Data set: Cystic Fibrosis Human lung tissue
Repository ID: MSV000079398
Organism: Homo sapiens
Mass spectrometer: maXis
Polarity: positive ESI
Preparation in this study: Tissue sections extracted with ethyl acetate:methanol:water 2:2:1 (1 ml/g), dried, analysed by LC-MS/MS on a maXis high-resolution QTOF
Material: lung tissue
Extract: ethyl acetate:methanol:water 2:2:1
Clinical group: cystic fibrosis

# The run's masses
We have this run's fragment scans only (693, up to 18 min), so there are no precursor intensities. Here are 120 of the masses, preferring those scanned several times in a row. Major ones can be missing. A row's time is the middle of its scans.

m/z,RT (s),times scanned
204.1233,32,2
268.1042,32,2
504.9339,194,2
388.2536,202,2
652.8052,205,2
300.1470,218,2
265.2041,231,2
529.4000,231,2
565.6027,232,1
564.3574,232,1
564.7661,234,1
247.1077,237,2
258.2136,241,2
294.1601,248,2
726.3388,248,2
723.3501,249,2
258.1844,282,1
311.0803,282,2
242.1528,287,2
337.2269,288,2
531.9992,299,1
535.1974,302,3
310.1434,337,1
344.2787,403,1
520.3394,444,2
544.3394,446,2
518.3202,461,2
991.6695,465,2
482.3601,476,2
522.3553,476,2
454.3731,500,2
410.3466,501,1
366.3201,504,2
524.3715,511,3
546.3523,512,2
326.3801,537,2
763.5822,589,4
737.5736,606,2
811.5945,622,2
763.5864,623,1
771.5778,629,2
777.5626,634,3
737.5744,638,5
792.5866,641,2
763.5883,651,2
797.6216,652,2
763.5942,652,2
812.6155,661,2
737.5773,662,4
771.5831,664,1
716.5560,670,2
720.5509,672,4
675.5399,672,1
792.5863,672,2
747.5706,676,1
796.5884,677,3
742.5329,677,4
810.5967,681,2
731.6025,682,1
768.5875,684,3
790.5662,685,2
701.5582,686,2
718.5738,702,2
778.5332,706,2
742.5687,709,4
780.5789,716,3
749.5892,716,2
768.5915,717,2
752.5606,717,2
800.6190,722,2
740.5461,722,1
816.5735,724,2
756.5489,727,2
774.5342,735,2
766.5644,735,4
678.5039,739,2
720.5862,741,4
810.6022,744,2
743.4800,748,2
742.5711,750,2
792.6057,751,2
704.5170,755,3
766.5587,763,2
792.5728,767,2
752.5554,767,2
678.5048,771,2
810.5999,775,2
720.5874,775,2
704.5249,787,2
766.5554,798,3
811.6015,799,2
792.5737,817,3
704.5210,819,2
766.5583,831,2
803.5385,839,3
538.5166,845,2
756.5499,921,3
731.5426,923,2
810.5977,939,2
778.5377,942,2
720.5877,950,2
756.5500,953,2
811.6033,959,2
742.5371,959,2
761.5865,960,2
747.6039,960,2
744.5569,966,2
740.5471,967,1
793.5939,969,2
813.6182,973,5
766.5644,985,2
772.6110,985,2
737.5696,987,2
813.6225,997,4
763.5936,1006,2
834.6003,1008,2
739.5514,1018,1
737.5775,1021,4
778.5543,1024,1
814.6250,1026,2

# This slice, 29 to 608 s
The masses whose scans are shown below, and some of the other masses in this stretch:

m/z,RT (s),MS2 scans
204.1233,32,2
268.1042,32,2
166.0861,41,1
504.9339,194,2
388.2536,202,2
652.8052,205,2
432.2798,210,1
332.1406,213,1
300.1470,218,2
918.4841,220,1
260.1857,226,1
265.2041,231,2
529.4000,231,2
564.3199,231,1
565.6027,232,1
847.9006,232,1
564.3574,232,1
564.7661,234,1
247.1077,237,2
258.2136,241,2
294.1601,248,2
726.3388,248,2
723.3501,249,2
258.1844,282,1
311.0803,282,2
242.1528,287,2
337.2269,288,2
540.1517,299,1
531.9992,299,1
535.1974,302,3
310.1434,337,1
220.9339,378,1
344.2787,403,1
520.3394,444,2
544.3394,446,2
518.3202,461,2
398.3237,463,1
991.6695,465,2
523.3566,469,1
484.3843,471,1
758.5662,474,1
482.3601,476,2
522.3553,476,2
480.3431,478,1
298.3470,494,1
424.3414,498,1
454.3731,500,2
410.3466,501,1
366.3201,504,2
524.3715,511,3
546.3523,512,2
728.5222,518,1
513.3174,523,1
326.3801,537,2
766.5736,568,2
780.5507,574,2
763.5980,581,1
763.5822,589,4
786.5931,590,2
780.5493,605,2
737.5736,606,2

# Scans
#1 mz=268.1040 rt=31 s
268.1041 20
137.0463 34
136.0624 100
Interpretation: Likely Adenosine, Nc1ncnc2c1ncn2C1OC(CO)C(O)C1O (C10H13N5O4, [M+H]+). Confidence 0.84. Class: Purine nucleosides.
Annotated peaks:
- 136.0624 = C5H6N5+ protonated adenine
- 137.0463 = C5H5N4O+
- 268.1041 = precursor
Chance of each structure for C10H13N5O4 [M+H]+:
- 84% Adenosine, Nc1ncnc2c1ncn2C1OC(CO)C(O)C1O
- 16% not listed

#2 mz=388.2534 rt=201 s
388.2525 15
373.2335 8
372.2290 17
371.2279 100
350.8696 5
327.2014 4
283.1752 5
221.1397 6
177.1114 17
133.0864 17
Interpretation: Likely Octaethylene glycol, OCCOCCOCCOCCOCCOCCOCCOCCO (C16H34O9, [M+NH4]+). Confidence 0.89. Class: Organooxygen compounds.
Annotated peaks:
- 133.0864 = C6H13O3+ (piece *CCOCCOCCO)
- 177.1114 = C8H17O4+ (piece *CCOCCOCCOCCO)
- 283.1752 = C12H27O7+ (piece *OCCOCCOCCOCCOCCOCCO)
- 327.2014 = C14H31O8+ (piece *OCCOCCOCCOCCOCCOCCOCCO)
- 371.2279 = C16H35O9+
- 388.2525 = precursor
Chance of each structure for C16H34O9 [M+NH4]+:
- 89% Octaethylene glycol, OCCOCCOCCOCCOCCOCCOCCOCCO
- 11% not listed

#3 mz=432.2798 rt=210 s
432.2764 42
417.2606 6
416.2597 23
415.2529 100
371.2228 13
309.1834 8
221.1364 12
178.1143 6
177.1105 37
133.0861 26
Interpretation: Likely Nonaethylene glycol, OCCOCCOCCOCCOCCOCCOCCOCCOCCO (C18H38O10, [M+NH4]+). Confidence 0.85. Class: Organooxygen compounds.
Annotated peaks:
- 133.0861 = C6H13O3+ (piece *CCOCCOCCO)
- 177.1105 = C8H17O4+ (piece *CCOCCOCCOCCO)
- 221.1364 = C10H21O5+ (piece *CCOCCOCCOCCOCCO)
- 415.2529 = C18H39O10+
- 432.2764 = precursor
Chance of each structure for C18H38O10 [M+NH4]+:
- 85% Nonaethylene glycol, OCCOCCOCCOCCOCCOCCOCCOCCOCCO
- 15% not listed

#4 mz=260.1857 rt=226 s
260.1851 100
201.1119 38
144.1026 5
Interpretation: Ion formula C13H26NO4+; adduct and structure open. Confidence 1.00.
Annotated peaks:
- 144.1026 = C7H14NO2+
- 201.1119 = C10H17O4+
- 260.1851 = precursor

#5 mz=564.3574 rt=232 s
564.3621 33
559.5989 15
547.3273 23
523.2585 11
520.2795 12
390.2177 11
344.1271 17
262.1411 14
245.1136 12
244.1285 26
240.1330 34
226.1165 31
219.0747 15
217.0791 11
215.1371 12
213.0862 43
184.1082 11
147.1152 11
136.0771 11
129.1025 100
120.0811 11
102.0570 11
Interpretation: Losses from the precursor: NH3 to 547.3273. Small ions: 102.0570 C4H8NO2+. Formula candidates: C30H50N3O7+ 0.15; C28H51N3NaO7+ 0.09. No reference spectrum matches.

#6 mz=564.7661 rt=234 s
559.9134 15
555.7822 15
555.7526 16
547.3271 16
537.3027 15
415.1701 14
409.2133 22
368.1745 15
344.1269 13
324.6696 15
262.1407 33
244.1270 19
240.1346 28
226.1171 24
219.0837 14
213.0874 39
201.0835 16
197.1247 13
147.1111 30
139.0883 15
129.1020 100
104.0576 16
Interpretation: Small ions: 147.1111 C6H15N2O2+, 139.0883 C7H11N2O+. No confident formula. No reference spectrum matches.

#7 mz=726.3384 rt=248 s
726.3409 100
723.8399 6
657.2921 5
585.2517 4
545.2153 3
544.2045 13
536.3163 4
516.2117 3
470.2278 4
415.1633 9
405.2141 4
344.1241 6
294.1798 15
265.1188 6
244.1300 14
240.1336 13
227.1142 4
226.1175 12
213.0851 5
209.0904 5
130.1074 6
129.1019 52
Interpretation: No confident formula. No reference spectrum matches.

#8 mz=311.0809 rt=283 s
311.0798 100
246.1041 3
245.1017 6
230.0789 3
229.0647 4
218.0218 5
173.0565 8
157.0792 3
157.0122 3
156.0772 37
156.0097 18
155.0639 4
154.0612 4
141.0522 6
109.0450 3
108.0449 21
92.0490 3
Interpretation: Likely Sulfadimethoxine, COc1cc(NS(=O)(=O)c2ccc(N)cc2)nc(OC)n1 (C12H14N4O4S, [M+H]+). Confidence 0.78. Class: Benzene and substituted derivatives.
Annotated peaks:
- 92.0490 = C6H6N+ (piece *c1ccc(N)cc1)
- 108.0449 = C6H6NO+
- 154.0612 = C6H8N3O2+ (piece *Nc1cc(OC)nc(OC)n1)
- 155.0639 = C7H11N2S+
- 156.0772 = C6H10N3O2+ (piece *Nc1cc(OC)nc(OC)n1)
- 173.0565 = C6H9N2O4+
- 229.0647 = C9H13N2O3S+
- 245.1017 = C12H13N4O2+
- 311.0798 = precursor
Chance of each structure for C12H14N4O4S [M+H]+:
- 78% Sulfadimethoxine, COc1cc(NS(=O)(=O)c2ccc(N)cc2)nc(OC)n1
- 9% sulphamoprine, COc1cc(OC)nc(NS(=O)(=O)c2ccc(N)cc2)n1
- 5% Sulfadoxine, COc1ncnc(NS(=O)(=O)c2ccc(N)cc2)c1OC
- 8% not listed

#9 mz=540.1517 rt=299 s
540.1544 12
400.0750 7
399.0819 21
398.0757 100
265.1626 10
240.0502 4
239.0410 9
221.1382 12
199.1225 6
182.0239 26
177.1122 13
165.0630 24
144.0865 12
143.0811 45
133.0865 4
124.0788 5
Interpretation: Likely piperacillin, CCN1CCN(C(=O)NC(C(=O)NC2C(=O)N3C2SC(C)(C)C3C(=O)O)c2ccccc2)C(=O)C1=O or a close isomer (C23H27N5O7S, [M+Na]+). Confidence 0.85. Class: Carboxylic acids and derivatives.
Annotated peaks:
- 133.0865 = C6H13O3+
- 540.1544 = precursor

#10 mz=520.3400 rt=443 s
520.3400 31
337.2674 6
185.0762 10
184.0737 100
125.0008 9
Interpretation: C26H51NO7P+; most likely C26H50NO7P as [M+H]+. No structure assigned. Confidence 0.97. Class: Glycerophospholipids.

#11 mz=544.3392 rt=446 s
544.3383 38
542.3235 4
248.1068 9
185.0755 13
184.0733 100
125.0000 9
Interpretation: Tentatively the lipid LPC 20:4 (C28H50NO7P, [M+H]+). Confidence 0.52.

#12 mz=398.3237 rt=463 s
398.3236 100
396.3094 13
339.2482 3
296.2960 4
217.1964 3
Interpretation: Best ion formula, uncertain: C23H44NO4+. This scan alone may not settle the call.

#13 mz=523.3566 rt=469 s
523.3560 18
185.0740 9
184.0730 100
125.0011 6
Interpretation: Best ion formula, uncertain: C26H53NO7P+. Confidence 0.89. Class: Glycerophospholipids. What was isolated is the M+1 isotope of that ion.

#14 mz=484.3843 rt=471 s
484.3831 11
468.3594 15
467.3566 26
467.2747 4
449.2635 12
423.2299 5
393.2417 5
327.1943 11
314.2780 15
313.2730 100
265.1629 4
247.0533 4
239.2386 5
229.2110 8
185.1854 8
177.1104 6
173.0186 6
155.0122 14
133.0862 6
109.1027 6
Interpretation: Best ion formula, uncertain: C24H54NO8+. This scan alone may not settle the call. Some main peaks are unassigned, so the spectrum may be mixed.

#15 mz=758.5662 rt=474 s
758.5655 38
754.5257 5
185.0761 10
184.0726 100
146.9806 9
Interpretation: C42H81NO8P+; most likely C42H80NO8P as [M+H]+. No structure assigned. Confidence 0.80. Class: Glycerophospholipids.

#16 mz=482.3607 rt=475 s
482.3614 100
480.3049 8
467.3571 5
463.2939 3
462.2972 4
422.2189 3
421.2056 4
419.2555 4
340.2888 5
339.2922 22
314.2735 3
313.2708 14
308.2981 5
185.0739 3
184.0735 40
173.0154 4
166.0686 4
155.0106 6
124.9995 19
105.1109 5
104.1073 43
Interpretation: Likely the lipid LPC O-16:0 (C24H52NO6P, [M+H]+). Confidence 0.72.
Annotated peaks:
- 104.1073 = C5H14NO+
- 155.0106 = C3H8O5P+
- 313.2708 = C19H37O3+
- 339.2922 = C21H39O3+
- 482.3614 = precursor

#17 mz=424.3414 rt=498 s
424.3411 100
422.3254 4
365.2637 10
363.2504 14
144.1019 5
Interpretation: Best ion formula, uncertain: C25H46NO4+.

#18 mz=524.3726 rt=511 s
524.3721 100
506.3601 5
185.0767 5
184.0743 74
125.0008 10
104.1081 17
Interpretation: Level 3: LPC 18:0 | C26H54NO7P | [M+H]+. The spectrum gives chain length, not branching or attachment site.
Annotated peaks:
- 104.1081 = C5H14NO+
- 506.3601 = C26H53NO6P+
- 524.3721 = precursor

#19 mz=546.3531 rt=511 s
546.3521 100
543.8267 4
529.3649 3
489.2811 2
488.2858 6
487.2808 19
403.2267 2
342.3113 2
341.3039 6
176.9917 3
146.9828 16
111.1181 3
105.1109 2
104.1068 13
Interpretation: Elutes with scan 18, and the two masses fit one molecule, C26H54NO7P, as [M+H]+ there and [M+Na]+ here. Tentatively the lipid LPC 18:0 (C26H54NO7P, [M+Na]+). Confidence 0.53.
Annotated peaks:
- 104.1068 = C5H14NO+
- 111.1181 = C8H15+
- 176.9917 = C3H7NaO5P+
- 341.3039 = C21H41O3+
- 403.2267 = C18H37NaO6P+
- 487.2808 = C23H45NaO7P+
- 546.3521 = precursor

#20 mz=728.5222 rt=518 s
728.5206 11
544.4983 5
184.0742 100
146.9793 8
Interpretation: C40H75NO8P+; most likely C40H74NO8P as [M+H]+. No structure assigned. Confidence 0.82.

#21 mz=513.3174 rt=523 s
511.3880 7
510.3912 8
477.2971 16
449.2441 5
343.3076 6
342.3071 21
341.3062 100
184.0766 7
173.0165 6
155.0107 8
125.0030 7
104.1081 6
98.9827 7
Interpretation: Likely the lipid LPG 18:0 (C24H49O9P, [M+H]+). Confidence 0.73.
Annotated peaks:
- 98.9827 = H4O4P+
- 155.0107 = C3H8O5P+
- 341.3062 = C21H41O3+
- 477.2971 = C24H46O7P+

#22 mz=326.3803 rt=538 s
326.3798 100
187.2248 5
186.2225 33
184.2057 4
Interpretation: Ion formula C22H48N+; adduct and structure open. Confidence 0.97. Class: Organonitrogen compounds. This scan alone may not settle the call.
Annotated peaks:
- 184.2057 = C12H26N+
- 186.2225 = C12H28N+
- 326.3798 = precursor

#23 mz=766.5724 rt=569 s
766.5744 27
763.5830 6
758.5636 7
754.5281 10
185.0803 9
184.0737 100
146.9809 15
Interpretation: Best ion formula, uncertain: C44H81NO7P+. Confidence 0.87. Class: Glycerophospholipids.

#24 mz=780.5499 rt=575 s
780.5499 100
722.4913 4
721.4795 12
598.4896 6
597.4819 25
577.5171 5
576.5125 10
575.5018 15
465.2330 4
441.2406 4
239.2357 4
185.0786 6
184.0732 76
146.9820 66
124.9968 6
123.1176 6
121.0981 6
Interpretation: Best ion formula, uncertain: C42H80NNaO8P+. Confidence 0.62. Class: Glycerophospholipids.
Annotated peaks:
- 123.1176 = C9H15+
- 146.9820 = C2H5NaO4P+
- 239.2357 = C16H31O+
- 721.4795 = C39H71NaO8P+
- 780.5499 = precursor

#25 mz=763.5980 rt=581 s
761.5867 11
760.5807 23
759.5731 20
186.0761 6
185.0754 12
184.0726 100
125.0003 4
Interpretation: No confident formula. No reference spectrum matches. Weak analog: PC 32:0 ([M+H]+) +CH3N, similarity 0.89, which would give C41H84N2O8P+.

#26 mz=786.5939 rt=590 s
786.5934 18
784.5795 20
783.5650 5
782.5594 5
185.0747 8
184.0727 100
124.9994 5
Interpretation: Best ion formula, uncertain: C44H85NO8P+. This scan alone may not settle the call. Confidence 0.71.

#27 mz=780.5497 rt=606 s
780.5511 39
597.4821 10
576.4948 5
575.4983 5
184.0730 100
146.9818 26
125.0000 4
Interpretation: Best ion formula, uncertain: C42H80NNaO8P+. Confidence 0.62. Class: Glycerophospholipids.
Annotated peaks:
- 146.9818 = C2H5NaO4P+
- 780.5511 = precursor

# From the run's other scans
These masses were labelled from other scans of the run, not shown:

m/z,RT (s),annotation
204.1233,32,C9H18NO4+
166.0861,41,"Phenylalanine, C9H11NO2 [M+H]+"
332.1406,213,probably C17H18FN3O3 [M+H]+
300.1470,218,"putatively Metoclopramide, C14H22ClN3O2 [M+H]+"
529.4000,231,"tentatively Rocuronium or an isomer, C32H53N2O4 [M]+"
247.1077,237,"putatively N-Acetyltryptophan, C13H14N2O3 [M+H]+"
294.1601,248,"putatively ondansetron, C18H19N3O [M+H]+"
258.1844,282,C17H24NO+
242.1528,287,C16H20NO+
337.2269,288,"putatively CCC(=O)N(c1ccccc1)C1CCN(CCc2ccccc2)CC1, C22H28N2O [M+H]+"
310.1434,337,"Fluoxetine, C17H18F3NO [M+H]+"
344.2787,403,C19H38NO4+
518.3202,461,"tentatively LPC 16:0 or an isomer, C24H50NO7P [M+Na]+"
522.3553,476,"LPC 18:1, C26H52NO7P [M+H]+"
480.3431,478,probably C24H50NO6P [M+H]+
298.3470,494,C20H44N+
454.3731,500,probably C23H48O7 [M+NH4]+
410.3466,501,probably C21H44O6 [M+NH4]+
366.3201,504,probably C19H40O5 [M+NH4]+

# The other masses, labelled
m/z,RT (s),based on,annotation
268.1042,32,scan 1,"likely Adenosine, C10H13N5O4 [M+H]+"
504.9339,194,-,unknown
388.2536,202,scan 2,"likely Octaethylene glycol, C16H34O9 [M+NH4]+, usually a lab contaminant"
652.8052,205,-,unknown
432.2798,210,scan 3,"likely Nonaethylene glycol, C18H38O10 [M+NH4]+, usually a lab contaminant"
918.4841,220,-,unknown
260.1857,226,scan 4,C13H26NO4+
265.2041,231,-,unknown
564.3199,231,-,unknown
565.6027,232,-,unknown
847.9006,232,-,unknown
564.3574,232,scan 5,unknown
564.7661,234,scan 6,unknown
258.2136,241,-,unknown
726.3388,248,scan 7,unknown
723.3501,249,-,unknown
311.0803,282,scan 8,"likely Sulfadimethoxine, C12H14N4O4S [M+H]+, often an added standard"
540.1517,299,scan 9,"likely piperacillin or an isomer, C23H27N5O7S [M+Na]+"
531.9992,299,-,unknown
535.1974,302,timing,probably [M+NH4]+ of the molecule that gives 540.1517 (likely piperacillin or an isomer)
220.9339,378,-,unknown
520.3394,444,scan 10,probably C26H50NO7P [M+H]+
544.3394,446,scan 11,"tentatively LPC 20:4, C28H50NO7P [M+H]+"
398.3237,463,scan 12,tentatively C23H44NO4+
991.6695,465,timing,probably [2M+H]+ of the molecule that gives 518.3202 (tentatively LPC 16:0 or an isomer)
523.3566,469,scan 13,perhaps an isotope peak of C26H53NO7P+
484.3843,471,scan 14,tentatively C24H54NO8+ (the spectrum may be mixed)
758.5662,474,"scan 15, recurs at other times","probably C42H80NO8P [M+H]+ (perhaps background, or a peak's tail)"
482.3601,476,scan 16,"likely LPC O-16:0, C24H52NO6P [M+H]+"
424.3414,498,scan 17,tentatively C25H46NO4+
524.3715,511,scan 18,"LPC 18:0, C26H54NO7P [M+H]+"
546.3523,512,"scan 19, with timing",probably [M+Na]+ of the molecule that gives 524.3715 (LPC 18:0)
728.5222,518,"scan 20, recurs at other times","probably C40H74NO8P [M+H]+ (perhaps background, or a peak's tail)"
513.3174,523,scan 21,"likely LPG 18:0, C24H49O9P [M+H]+"
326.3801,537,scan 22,probably C22H48N+
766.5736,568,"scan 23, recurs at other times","tentatively C44H81NO7P+ (perhaps background, or a peak's tail)"
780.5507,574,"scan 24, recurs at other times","tentatively C42H80NNaO8P+ (perhaps background, or a peak's tail)"
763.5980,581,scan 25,unknown
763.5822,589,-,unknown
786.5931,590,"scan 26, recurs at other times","tentatively C44H85NO8P+ (perhaps background, or a peak's tail)"
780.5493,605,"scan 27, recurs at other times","tentatively C42H80NNaO8P+ (perhaps background, or a peak's tail)"
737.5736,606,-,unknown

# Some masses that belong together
- At 299 s, 2 masses probably come from one molecule, likely piperacillin or an isomer (C23H27N5O7S): 540.1517 [M+Na]+ and 535.1974 [M+NH4]+.
- At 461 s, 2 masses probably come from one molecule, tentatively LPC 16:0 or an isomer (C24H50NO7P): 518.3202 [M+Na]+ and 991.6695 [2M+H]+.
- At 511 s, 2 masses probably come from one molecule, LPC 18:0 (C26H54NO7P): 524.3715 [M+H]+ and 546.3523 [M+Na]+.